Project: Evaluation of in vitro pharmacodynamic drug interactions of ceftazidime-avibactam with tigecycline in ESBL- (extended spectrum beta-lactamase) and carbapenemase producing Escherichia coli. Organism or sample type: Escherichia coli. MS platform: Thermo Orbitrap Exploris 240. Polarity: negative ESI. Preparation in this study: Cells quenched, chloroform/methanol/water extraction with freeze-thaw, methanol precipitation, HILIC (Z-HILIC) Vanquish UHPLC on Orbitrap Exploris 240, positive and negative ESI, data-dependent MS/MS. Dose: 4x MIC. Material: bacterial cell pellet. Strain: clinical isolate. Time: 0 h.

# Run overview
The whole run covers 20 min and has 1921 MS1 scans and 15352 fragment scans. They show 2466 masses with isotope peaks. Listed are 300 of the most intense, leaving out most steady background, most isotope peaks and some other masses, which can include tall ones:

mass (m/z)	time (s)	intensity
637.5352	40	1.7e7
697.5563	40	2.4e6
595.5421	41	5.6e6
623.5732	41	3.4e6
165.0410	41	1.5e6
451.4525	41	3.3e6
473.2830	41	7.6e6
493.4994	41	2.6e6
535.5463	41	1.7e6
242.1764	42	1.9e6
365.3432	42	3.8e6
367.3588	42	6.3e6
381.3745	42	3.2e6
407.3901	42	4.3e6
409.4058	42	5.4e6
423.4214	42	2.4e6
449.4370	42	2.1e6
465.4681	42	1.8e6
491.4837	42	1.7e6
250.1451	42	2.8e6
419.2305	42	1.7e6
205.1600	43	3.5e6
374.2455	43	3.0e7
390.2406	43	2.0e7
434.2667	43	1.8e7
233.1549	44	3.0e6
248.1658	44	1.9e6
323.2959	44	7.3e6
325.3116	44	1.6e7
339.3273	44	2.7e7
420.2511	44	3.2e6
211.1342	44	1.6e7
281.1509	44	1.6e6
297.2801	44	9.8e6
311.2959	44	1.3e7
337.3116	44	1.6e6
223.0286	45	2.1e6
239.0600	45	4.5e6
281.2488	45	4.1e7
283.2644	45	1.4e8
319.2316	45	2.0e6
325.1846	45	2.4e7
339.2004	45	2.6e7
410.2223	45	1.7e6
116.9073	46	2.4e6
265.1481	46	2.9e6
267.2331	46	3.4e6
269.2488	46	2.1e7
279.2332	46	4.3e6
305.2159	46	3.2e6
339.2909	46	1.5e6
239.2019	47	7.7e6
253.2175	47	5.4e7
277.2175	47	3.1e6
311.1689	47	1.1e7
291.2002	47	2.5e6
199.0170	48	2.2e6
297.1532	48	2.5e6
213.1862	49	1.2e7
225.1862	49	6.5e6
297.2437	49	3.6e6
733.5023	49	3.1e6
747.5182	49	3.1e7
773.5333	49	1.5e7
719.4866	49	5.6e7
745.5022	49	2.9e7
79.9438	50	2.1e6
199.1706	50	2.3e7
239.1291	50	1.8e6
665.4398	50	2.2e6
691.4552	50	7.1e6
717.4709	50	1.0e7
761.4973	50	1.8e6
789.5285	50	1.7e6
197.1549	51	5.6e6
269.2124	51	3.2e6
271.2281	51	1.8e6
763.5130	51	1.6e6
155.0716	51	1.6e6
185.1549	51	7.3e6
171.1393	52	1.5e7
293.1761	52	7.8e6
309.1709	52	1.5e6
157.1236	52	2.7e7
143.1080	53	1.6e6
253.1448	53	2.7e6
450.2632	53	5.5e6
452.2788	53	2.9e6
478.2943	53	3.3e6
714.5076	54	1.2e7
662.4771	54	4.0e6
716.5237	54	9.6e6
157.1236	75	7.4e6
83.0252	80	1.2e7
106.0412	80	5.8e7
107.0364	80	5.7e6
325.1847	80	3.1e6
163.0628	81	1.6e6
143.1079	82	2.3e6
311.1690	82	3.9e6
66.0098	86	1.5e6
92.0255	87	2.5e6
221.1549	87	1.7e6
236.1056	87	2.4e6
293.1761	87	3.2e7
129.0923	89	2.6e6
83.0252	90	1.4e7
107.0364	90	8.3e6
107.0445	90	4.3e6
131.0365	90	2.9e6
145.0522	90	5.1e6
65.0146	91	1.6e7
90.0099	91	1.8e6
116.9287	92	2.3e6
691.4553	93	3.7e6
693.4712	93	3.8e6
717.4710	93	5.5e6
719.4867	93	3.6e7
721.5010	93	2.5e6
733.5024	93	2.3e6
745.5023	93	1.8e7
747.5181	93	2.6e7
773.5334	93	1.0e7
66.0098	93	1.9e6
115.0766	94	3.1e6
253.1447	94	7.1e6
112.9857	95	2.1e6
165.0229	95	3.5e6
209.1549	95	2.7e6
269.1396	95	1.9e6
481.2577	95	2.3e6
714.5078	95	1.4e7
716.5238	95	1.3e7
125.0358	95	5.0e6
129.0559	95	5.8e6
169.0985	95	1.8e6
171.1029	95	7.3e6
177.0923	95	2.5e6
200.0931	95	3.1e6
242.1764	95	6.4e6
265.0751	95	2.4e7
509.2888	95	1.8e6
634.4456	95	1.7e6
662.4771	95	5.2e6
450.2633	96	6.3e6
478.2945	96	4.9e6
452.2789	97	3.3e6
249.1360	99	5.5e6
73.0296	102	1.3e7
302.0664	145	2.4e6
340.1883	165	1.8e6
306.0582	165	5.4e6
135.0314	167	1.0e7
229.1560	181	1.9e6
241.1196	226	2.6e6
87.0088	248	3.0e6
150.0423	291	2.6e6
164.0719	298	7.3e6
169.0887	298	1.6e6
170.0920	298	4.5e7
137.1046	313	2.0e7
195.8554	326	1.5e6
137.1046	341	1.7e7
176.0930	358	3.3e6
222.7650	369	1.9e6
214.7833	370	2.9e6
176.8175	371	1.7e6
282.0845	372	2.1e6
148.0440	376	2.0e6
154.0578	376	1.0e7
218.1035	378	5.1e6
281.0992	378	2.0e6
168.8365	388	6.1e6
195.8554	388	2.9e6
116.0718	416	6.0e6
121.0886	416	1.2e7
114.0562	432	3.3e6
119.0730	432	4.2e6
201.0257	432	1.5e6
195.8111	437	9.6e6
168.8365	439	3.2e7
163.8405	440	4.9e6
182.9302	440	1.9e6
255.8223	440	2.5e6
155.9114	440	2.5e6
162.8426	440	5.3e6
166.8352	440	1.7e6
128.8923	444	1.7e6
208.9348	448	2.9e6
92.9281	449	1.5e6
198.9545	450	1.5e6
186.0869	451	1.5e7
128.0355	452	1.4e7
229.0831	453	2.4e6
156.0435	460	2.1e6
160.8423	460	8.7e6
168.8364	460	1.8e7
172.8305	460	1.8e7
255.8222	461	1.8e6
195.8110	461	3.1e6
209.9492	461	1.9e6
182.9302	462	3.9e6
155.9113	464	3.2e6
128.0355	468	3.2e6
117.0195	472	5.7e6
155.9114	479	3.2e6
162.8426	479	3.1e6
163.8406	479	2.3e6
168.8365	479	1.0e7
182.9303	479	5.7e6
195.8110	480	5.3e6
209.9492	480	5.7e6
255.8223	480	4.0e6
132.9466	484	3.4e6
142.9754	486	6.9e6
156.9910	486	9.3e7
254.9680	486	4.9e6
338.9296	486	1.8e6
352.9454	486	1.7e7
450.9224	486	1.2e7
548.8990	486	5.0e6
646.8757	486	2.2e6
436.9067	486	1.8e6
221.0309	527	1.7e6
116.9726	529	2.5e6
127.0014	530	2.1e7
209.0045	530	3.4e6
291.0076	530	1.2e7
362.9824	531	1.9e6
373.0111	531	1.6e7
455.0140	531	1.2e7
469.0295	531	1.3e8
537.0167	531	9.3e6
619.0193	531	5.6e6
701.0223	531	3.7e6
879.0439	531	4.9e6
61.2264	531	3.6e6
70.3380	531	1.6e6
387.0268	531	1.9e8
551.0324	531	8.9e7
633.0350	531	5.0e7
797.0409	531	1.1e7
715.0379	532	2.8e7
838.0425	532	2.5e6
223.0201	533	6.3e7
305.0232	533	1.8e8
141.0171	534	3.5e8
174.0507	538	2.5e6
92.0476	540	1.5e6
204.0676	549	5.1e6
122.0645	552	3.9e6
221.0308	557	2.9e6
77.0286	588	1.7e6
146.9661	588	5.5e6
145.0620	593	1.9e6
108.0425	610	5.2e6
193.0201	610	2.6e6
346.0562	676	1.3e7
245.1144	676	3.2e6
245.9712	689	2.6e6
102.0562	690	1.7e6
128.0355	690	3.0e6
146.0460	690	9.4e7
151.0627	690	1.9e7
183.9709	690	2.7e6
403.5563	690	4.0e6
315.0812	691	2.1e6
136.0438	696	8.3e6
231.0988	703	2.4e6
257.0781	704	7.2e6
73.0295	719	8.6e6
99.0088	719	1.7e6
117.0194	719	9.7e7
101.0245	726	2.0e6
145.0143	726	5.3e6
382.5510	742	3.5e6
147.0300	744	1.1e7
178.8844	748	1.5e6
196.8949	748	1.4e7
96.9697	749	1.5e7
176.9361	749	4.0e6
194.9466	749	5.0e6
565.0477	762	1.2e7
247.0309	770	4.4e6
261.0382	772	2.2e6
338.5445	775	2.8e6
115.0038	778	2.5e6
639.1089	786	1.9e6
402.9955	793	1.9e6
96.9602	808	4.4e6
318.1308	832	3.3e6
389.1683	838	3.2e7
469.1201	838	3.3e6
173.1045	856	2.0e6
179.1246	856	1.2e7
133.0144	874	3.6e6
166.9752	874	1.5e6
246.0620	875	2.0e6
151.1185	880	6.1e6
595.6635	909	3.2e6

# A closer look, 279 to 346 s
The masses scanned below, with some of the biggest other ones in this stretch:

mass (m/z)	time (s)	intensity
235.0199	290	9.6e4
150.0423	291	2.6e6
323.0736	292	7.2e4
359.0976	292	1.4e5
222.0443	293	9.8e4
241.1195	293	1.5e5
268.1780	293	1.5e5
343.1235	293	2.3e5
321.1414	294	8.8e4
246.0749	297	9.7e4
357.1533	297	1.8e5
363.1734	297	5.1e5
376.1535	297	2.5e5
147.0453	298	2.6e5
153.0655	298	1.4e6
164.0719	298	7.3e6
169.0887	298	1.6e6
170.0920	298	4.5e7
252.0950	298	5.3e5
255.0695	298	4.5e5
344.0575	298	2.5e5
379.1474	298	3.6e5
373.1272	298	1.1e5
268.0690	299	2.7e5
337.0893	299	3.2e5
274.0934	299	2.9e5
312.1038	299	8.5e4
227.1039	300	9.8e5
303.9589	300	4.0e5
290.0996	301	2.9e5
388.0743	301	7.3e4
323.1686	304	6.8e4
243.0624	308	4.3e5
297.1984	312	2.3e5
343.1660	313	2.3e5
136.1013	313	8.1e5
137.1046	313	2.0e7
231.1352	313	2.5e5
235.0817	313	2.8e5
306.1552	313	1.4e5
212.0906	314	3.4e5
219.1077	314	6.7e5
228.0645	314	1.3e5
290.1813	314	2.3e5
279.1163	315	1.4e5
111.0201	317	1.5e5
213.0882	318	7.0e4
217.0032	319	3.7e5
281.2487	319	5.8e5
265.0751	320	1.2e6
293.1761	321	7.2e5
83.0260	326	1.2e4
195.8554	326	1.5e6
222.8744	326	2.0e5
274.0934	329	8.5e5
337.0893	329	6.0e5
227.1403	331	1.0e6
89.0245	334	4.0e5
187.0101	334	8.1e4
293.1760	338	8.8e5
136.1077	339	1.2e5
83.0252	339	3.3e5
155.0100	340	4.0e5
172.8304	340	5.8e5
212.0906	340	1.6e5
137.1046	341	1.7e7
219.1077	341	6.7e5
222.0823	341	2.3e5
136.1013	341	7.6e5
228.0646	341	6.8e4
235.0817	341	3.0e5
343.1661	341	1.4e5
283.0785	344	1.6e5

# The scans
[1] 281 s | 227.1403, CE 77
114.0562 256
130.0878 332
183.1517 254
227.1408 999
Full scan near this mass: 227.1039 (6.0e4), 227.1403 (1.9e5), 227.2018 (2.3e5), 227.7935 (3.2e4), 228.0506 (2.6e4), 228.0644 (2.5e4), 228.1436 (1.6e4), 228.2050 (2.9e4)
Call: Ion formula C11H19N2O3-; adduct and structure open.
Peaks:
- m/z 114.0562 C5H8NO2-
- m/z 130.0878 C6H12NO2- (C5H7NO lost)
- m/z 227.1408 C11H19N2O3- (precursor)

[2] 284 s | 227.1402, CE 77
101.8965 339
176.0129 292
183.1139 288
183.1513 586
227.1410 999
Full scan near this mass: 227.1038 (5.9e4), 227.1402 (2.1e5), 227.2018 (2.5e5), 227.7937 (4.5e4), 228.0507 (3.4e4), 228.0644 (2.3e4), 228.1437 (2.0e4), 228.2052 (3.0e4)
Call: Ion formula C11H19N2O3-; adduct and structure open.
Peaks:
- m/z 183.1139 C9H15N2O2- (C2H4O lost)
- m/z 183.1513 C10H19N2O- (CO2 lost)
- m/z 227.1410 C11H19N2O3- (precursor)

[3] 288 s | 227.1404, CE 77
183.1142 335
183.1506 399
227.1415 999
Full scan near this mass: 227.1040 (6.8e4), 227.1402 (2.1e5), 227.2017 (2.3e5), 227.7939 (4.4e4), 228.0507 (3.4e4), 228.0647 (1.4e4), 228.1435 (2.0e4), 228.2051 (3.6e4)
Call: Ion formula C11H19N2O3-; adduct and structure open.
Peaks:
- m/z 183.1142 C9H15N2O2- (C2H4O lost)
- m/z 183.1506 C10H19N2O- (CO2 lost)
- m/z 227.1415 C11H19N2O3- (precursor)

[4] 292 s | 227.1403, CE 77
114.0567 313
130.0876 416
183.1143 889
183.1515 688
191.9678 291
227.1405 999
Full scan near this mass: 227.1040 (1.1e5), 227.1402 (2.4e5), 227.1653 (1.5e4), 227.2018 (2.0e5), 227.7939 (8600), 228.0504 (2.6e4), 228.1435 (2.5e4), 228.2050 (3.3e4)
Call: Ion formula C11H19N2O3-; adduct and structure open. Likely class: Carboxylic acids and derivatives.
Peaks:
- m/z 114.0567 C5H8NO2-
- m/z 130.0876 C6H12NO2- (C5H7NO lost)
- m/z 183.1143 C9H15N2O2- (C2H4O lost)
- m/z 227.1405 C11H19N2O3- (precursor)

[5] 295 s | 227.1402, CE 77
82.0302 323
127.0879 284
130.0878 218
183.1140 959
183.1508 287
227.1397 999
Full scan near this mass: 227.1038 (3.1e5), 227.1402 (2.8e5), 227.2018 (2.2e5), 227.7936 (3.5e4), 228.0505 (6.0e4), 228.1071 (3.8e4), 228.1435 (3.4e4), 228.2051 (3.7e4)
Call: Ion formula C11H19N2O3-; adduct and structure open. Likely class: Carboxylic acids and derivatives.
Peaks:
- m/z 82.0302 C4H4NO-
- m/z 127.0879 C6H11N2O-
- m/z 130.0878 C6H12NO2- (C5H7NO lost)
- m/z 183.1140 C9H15N2O2- (C2H4O lost)
- m/z 183.1508 C10H19N2O- (CO2 lost)
- m/z 227.1397 C11H19N2O3- (precursor)

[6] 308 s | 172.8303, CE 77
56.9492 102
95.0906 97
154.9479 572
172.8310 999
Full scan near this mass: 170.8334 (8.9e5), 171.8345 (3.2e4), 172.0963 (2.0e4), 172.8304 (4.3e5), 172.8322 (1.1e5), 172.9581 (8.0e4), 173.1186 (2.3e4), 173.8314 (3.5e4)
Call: Likely inorganic or metal-containing ion. This scan alone may not settle the call.

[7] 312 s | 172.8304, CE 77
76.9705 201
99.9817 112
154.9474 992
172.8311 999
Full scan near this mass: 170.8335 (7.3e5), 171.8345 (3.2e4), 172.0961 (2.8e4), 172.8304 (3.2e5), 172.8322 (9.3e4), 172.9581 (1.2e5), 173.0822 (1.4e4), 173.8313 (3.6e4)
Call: Likely inorganic or metal-containing ion. This scan alone may not settle the call.

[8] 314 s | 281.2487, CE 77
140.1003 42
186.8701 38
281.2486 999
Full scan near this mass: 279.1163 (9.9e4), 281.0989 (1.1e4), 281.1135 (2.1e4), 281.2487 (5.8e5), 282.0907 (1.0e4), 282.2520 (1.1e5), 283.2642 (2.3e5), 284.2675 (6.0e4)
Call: Ion formula C18H33O2-; adduct and structure open. This scan alone may not settle the call.

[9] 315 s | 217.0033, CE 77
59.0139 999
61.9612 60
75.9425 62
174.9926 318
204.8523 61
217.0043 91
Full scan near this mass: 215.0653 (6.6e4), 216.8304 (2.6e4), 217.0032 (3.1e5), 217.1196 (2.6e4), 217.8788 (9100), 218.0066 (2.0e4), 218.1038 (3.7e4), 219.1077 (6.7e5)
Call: Precursor loses C2H2O to 174.9926. No confident formula. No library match.

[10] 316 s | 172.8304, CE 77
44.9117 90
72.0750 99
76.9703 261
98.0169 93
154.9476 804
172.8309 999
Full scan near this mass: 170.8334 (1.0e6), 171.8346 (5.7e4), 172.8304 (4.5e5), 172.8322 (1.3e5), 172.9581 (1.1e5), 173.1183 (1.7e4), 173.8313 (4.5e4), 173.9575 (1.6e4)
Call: Likely inorganic or metal-containing ion.

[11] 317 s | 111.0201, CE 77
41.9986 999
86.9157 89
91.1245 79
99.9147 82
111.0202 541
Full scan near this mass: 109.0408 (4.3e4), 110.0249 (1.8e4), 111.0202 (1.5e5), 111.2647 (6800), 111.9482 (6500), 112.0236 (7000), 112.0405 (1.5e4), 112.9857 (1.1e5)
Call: Ion formula C4H3N2O2-; adduct and structure open.
Peaks:
- m/z 41.9986 CNO- (C3H3NO lost)
- m/z 111.0202 C4H3N2O2- (precursor)

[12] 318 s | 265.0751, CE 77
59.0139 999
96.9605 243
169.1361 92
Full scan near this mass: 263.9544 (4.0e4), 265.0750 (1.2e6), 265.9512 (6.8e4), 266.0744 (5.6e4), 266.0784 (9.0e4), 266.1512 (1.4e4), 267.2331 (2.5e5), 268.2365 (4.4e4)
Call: Tentative composition C10H17O6S-.
Peaks:
- m/z 59.0139 C2H3O2-
- m/z 96.9605 HO4S-

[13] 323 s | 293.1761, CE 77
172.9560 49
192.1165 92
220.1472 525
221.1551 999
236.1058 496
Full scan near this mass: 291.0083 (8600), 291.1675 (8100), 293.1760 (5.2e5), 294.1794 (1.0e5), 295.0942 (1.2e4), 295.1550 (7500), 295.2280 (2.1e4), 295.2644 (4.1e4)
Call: The ion is best explained as C17H25O4-.
Peaks:
- m/z 220.1472 C14H20O2-•
- m/z 221.1551 C14H21O2- (C3H4O2 lost)
- m/z 236.1058 C13H16O4-•

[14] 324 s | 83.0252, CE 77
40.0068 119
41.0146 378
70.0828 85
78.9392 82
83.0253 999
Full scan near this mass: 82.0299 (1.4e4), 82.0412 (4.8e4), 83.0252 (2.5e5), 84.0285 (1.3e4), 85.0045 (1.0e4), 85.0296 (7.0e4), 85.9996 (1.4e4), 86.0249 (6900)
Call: Ion formula C3H3N2O-; adduct and structure open.
Candidates for C3H4N2O [M-H]-, with the chance of each:
- 28% 1,3-Dihydroimidazol-2-one, O=c1[nH]cc[nH]1
- 6% 4H-1,3-oxazol-5-imine, N=C1CN=CO1
- 6% Cyanoacetamide, N#CCC(N)=O
- 60% not listed

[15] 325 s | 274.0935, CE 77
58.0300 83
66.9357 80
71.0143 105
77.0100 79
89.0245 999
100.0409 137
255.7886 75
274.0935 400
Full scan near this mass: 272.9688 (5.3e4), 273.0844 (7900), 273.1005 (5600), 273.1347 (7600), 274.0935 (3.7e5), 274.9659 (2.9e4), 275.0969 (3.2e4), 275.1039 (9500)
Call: Likely formula C11H17NO7 ([M-H]-, ion C11H16NO7-).
Candidates for C11H17NO7 [M-H]-, with the chance of each:
- 43% CC(O)=NC1C2OCC(O2)C(O)C1OC(C)C(=O)O
- 6% CC(=O)NC1C2COC(O2)C(O)C1OC(C)C(=O)O
- 51% not listed
Peaks:
- m/z 58.0300 C2H4NO-
- m/z 71.0143 C3H3O2-
- m/z 89.0245 C3H5O3-
- m/z 100.0409 C4H6NO2-
- m/z 274.0935 C11H16NO7- (precursor)

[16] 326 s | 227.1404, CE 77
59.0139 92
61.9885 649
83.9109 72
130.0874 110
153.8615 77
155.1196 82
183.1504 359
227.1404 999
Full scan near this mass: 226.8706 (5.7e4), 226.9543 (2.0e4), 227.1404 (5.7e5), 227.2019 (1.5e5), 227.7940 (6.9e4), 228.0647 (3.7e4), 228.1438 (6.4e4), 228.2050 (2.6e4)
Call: Ion formula C11H19N2O3-; adduct and structure open. Likely class: Carboxylic acids and derivatives.
Peaks:
- m/z 59.0139 C2H3O2-
- m/z 130.0874 C6H12NO2- (C5H7NO lost)
- m/z 155.1196 C8H15N2O- (C3H4O2 lost)
- m/z 183.1504 C10H19N2O- (CO2 lost)
- m/z 227.1404 C11H19N2O3- (precursor)

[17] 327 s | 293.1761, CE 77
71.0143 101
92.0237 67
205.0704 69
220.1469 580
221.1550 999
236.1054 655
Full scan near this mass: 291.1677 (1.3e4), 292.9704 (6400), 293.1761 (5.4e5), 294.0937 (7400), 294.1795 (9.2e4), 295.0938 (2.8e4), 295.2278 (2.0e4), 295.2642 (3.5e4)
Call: Formula only (level 4): C15H22O2, [M+CH3COO]-.
Peaks:
- m/z 71.0143 C3H3O2-
- m/z 220.1469 C14H20O2-•
- m/z 221.1550 C14H21O2- (C3H4O2 lost)
- m/z 236.1054 C13H16O4-•

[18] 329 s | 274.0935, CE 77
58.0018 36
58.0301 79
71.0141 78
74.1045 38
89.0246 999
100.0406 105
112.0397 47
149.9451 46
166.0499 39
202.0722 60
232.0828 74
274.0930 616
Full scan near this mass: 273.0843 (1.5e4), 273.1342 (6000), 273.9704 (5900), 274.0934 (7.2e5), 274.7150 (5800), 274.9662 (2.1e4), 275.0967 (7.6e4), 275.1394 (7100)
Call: Likely formula C11H17NO7 ([M-H]-, ion C11H16NO7-).
Candidates for C11H17NO7 [M-H]-, with the chance of each:
- 43% CC(O)=NC1C2OCC(O2)C(O)C1OC(C)C(=O)O
- 6% CC(=O)NC1C2COC(O2)C(O)C1OC(C)C(=O)O
- 51% not listed
Peaks:
- m/z 58.0301 C2H4NO-
- m/z 71.0141 C3H3O2-
- m/z 89.0246 C3H5O3-
- m/z 100.0406 C4H6NO2-
- m/z 112.0397 C5H6NO2-
- m/z 202.0722 C8H12NO5- (C3H4O2 lost)
- m/z 232.0828 C9H14NO6- (C2H2O lost)
- m/z 274.0930 C11H16NO7- (precursor)

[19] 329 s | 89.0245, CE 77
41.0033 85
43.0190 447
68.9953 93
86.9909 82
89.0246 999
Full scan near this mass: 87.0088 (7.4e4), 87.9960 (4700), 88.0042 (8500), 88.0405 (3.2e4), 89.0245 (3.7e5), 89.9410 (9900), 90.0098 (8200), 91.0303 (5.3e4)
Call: Ion formula C3H5O3-; adduct and structure open.
Peaks:
- m/z 41.0033 C2HO- (CH4O2 lost)
- m/z 43.0190 C2H3O- (CH2O2 lost)
- m/z 89.0246 C3H5O3- (precursor)

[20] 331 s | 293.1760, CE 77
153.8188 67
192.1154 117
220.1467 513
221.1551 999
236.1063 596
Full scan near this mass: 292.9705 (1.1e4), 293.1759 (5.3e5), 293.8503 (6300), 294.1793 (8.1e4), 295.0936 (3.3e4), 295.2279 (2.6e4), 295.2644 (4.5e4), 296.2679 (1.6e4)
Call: Level 4: C17H25O4-.
Peaks:
- m/z 192.1154 C12H16O2-•
- m/z 220.1467 C14H20O2-•
- m/z 221.1551 C14H21O2- (C3H4O2 lost)
- m/z 236.1063 C13H16O4-•

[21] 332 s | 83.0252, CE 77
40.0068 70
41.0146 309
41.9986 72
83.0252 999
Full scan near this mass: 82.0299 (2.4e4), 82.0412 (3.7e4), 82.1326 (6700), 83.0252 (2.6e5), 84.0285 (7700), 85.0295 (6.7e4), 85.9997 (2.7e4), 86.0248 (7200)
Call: Likely formula C3H4N2O ([M-H]-, ion C3H3N2O-).
Candidates for C3H4N2O [M-H]-, with the chance of each:
- 25% N-cyanoacetamide, CC(=O)NC#N
- 75% not listed
Peaks:
- m/z 41.9986 CNO- (C2H3N lost)
- m/z 83.0252 C3H3N2O- (precursor)

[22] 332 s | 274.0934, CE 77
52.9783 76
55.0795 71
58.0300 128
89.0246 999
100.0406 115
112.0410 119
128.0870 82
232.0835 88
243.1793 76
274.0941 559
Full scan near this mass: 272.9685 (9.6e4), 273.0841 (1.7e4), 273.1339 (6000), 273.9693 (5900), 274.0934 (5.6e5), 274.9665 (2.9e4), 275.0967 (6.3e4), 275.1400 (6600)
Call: Likely formula C11H17NO7 ([M-H]-, ion C11H16NO7-).
Candidates for C11H17NO7 [M-H]-, with the chance of each:
- 43% CC(O)=NC1C2OCC(O2)C(O)C1OC(C)C(=O)O
- 6% CC(=O)NC1C2COC(O2)C(O)C1OC(C)C(=O)O
- 51% not listed
Peaks:
- m/z 58.0300 C2H4NO-
- m/z 89.0246 C3H5O3-
- m/z 100.0406 C4H6NO2-
- m/z 112.0410 C5H6NO2-
- m/z 232.0835 C9H14NO6- (C2H2O lost)
- m/z 274.0941 C11H16NO7- (precursor)

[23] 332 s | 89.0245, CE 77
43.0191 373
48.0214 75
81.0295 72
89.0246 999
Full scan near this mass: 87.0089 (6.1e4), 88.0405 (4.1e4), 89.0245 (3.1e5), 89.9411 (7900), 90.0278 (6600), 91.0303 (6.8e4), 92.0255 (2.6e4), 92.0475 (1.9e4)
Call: Ion formula C3H5O3-; adduct and structure open.
Peaks:
- m/z 43.0191 C2H3O- (CH2O2 lost)
- m/z 89.0246 C3H5O3- (precursor)

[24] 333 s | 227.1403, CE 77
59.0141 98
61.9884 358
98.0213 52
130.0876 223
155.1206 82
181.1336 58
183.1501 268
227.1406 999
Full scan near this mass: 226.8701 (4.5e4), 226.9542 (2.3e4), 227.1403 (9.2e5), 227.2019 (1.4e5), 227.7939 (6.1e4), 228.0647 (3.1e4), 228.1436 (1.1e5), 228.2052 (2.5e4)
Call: Ion formula C11H19N2O3-; adduct and structure open.
Peaks:
- m/z 59.0141 C2H3O2-
- m/z 130.0876 C6H12NO2- (C5H7NO lost)
- m/z 183.1501 C10H19N2O- (CO2 lost)
- m/z 227.1406 C11H19N2O3- (precursor)

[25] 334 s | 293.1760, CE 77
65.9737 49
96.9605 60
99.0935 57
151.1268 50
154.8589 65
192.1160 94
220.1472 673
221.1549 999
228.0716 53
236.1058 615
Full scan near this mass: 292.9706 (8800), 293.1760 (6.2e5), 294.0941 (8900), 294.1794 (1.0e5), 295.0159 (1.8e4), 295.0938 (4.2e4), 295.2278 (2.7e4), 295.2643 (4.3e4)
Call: Formula only (level 4): ion C17H25O4-; adduct uncertain.
Peaks:
- m/z 220.1472 C14H20O2-•
- m/z 221.1549 C14H21O2- (C3H4O2 lost)
- m/z 236.1058 C13H16O4-•

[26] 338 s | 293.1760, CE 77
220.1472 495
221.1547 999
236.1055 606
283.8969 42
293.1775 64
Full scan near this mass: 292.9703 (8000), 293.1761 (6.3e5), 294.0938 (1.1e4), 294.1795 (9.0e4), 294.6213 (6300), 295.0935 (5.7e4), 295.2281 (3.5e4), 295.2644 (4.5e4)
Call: Likely formula C17H26O4 ([M-H]-, ion C17H25O4-).
Candidates for C17H26O4 [M-H]-, with the chance of each:
- 36% CC(C)(C)C1=CC(O)(CCC(=O)O)C=C(C(C)(C)C)C1=O
- 4% CCOC(=O)C1=CC(O)(C(C)(C)C)C(=O)C(C(C)(C)C)=C1
- 4% (3,5-ditert-butyl-4-hydroxyphenyl) 3-hydroxypropanoate, CC(C)(C)c1cc(OC(=O)CCO)cc(C(C)(C)C)c1O
- 56% not listed
Peaks:
- m/z 220.1472 C14H20O2-•
- m/z 221.1547 C14H21O2- (C3H4O2 lost)
- m/z 236.1055 C13H16O4-•
- m/z 293.1775 C17H25O4- (precursor)

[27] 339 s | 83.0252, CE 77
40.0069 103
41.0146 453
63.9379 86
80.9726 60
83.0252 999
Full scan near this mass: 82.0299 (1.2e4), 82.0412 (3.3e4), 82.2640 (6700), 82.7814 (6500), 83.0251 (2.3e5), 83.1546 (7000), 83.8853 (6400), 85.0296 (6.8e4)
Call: Ion formula C3H3N2O-; adduct and structure open.
Candidates for C3H4N2O [M-H]-, with the chance of each:
- 28% 1,3-Dihydroimidazol-2-one, O=c1[nH]cc[nH]1
- 5% 4H-1,3-oxazol-5-imine, N=C1CN=CO1
- 4% Cyanoacetamide, N#CCC(N)=O
- 63% not listed

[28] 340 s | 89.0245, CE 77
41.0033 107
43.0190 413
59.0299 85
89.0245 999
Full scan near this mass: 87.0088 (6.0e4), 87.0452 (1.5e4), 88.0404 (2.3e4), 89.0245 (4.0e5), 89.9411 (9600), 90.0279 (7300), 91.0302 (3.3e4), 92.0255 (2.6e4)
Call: Ion formula C3H5O3-; adduct and structure open.
Peaks:
- m/z 41.0033 C2HO- (CH4O2 lost)
- m/z 43.0190 C2H3O- (CH2O2 lost)
- m/z 89.0245 C3H5O3- (precursor)

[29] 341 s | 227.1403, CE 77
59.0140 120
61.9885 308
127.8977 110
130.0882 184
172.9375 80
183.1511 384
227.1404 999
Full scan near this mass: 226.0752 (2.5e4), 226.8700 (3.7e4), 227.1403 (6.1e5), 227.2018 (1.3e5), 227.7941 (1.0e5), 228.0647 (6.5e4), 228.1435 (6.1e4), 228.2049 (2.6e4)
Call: Ion formula C11H19N2O3-; adduct and structure open.
Peaks:
- m/z 59.0140 C2H3O2-
- m/z 130.0882 C6H12NO2- (C5H7NO lost)
- m/z 183.1511 C10H19N2O- (CO2 lost)
- m/z 227.1404 C11H19N2O3- (precursor)

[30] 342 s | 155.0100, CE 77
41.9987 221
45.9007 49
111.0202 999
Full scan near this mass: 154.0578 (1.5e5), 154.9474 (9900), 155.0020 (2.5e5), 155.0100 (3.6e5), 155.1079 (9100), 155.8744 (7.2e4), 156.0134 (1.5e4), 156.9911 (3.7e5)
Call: Likely formula C5H4N2O4 ([M-H]-, ion C5H3N2O4-).
Candidates for C5H4N2O4 [M-H]-, with the chance of each:
- 36% Orotic acid, O=C(O)c1cc(O)nc(O)n1
- 4% 1H-pyrazole-3,5-dicarboxylic acid, O=C(O)c1cc(C(=O)O)[nH]n1
- 60% not listed
Peaks:
- m/z 41.9987 CNO-
- m/z 111.0202 C4H3N2O2- (CO2 lost)

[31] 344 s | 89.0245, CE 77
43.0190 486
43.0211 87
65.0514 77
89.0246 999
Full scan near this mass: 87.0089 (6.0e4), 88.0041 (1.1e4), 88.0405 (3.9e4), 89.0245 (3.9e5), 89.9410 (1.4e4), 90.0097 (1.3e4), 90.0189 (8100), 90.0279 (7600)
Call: Ion formula C3H5O3-; adduct and structure open.
Peaks:
- m/z 43.0190 C2H3O- (CH2O2 lost)
- m/z 89.0246 C3H5O3- (precursor)

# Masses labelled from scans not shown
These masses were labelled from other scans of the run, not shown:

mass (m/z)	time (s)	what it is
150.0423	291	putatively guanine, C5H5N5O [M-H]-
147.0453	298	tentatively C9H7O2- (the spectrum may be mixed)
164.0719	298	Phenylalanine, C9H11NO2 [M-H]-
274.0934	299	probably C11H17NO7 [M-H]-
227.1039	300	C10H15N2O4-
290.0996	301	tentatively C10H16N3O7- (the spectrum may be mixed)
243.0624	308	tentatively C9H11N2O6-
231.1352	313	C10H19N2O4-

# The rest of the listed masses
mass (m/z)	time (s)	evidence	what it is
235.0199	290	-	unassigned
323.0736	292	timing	probably [2M+Na-2H]- of the molecule that gives 150.0423 (putatively guanine)
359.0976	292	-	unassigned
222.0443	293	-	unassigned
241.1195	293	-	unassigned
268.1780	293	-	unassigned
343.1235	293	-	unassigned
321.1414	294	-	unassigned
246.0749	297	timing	probably [M-H+CH3COONa]- of the molecule that gives 164.0719 (Phenylalanine)
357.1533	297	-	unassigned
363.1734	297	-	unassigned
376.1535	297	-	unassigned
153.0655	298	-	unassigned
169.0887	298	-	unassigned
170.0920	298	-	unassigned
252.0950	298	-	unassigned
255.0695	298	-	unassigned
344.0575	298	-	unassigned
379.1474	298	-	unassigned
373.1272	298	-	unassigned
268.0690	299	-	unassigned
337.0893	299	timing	probably [M+NO3]- of the molecule that gives 274.0934 (C11H17NO7)
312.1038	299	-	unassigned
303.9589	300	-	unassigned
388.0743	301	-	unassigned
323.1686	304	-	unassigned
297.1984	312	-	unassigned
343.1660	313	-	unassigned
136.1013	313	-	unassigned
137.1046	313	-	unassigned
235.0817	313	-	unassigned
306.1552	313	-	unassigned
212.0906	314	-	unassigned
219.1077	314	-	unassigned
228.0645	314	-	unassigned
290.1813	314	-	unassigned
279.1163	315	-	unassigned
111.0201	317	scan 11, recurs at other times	C4H3N2O2- (perhaps background, or a peak's tail)
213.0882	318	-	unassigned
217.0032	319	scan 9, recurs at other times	unassigned (perhaps background, or a peak's tail)
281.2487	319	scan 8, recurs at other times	probably C18H33O2- (perhaps background, or a peak's tail)
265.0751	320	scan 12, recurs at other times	tentatively C10H17O6S- (perhaps background, or a peak's tail)
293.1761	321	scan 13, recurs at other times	C17H25O4- (perhaps background, or a peak's tail)
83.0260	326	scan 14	C3H3N2O-
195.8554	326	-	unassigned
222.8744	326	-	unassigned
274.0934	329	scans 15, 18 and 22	probably C11H17NO7 [M-H]-
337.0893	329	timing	probably [M+NO3]- of the molecule that gives 274.0934 (C11H17NO7)
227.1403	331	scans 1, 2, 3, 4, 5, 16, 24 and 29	C11H19N2O3-
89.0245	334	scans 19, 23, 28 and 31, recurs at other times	C3H5O3- (perhaps background, or a peak's tail)
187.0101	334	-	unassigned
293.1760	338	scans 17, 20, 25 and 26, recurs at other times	probably C15H22O2 [M+CH3COO]- (perhaps background, or a peak's tail)
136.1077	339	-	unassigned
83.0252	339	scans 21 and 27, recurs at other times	probably C3H4N2O [M-H]- (perhaps background, or a peak's tail)
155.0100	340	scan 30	probably C5H4N2O4 [M-H]-
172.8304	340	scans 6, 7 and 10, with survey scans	probably an isotope peak of 170.8334
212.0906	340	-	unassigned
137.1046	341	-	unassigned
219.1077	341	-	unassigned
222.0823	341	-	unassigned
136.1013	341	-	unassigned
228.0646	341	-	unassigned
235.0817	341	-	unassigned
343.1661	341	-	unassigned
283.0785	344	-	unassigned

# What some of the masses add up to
- At 291 s, 2 masses probably come from one molecule, putatively guanine (C5H5N5O): 150.0423 [M-H]- and 323.0736 [2M+Na-2H]-.
- At 298 s, 2 masses probably come from one molecule, Phenylalanine (C9H11NO2): 164.0719 [M-H]- and 246.0749 [M-H+CH3COONa]-.
- At 299 s, 2 masses probably come from one molecule, C11H17NO7: 274.0934 [M-H]- and 337.0893 [M+NO3]-.
- At 329 s, 2 masses probably come from one molecule, C11H17NO7: 274.0934 [M-H]- and 337.0893 [M+NO3]-.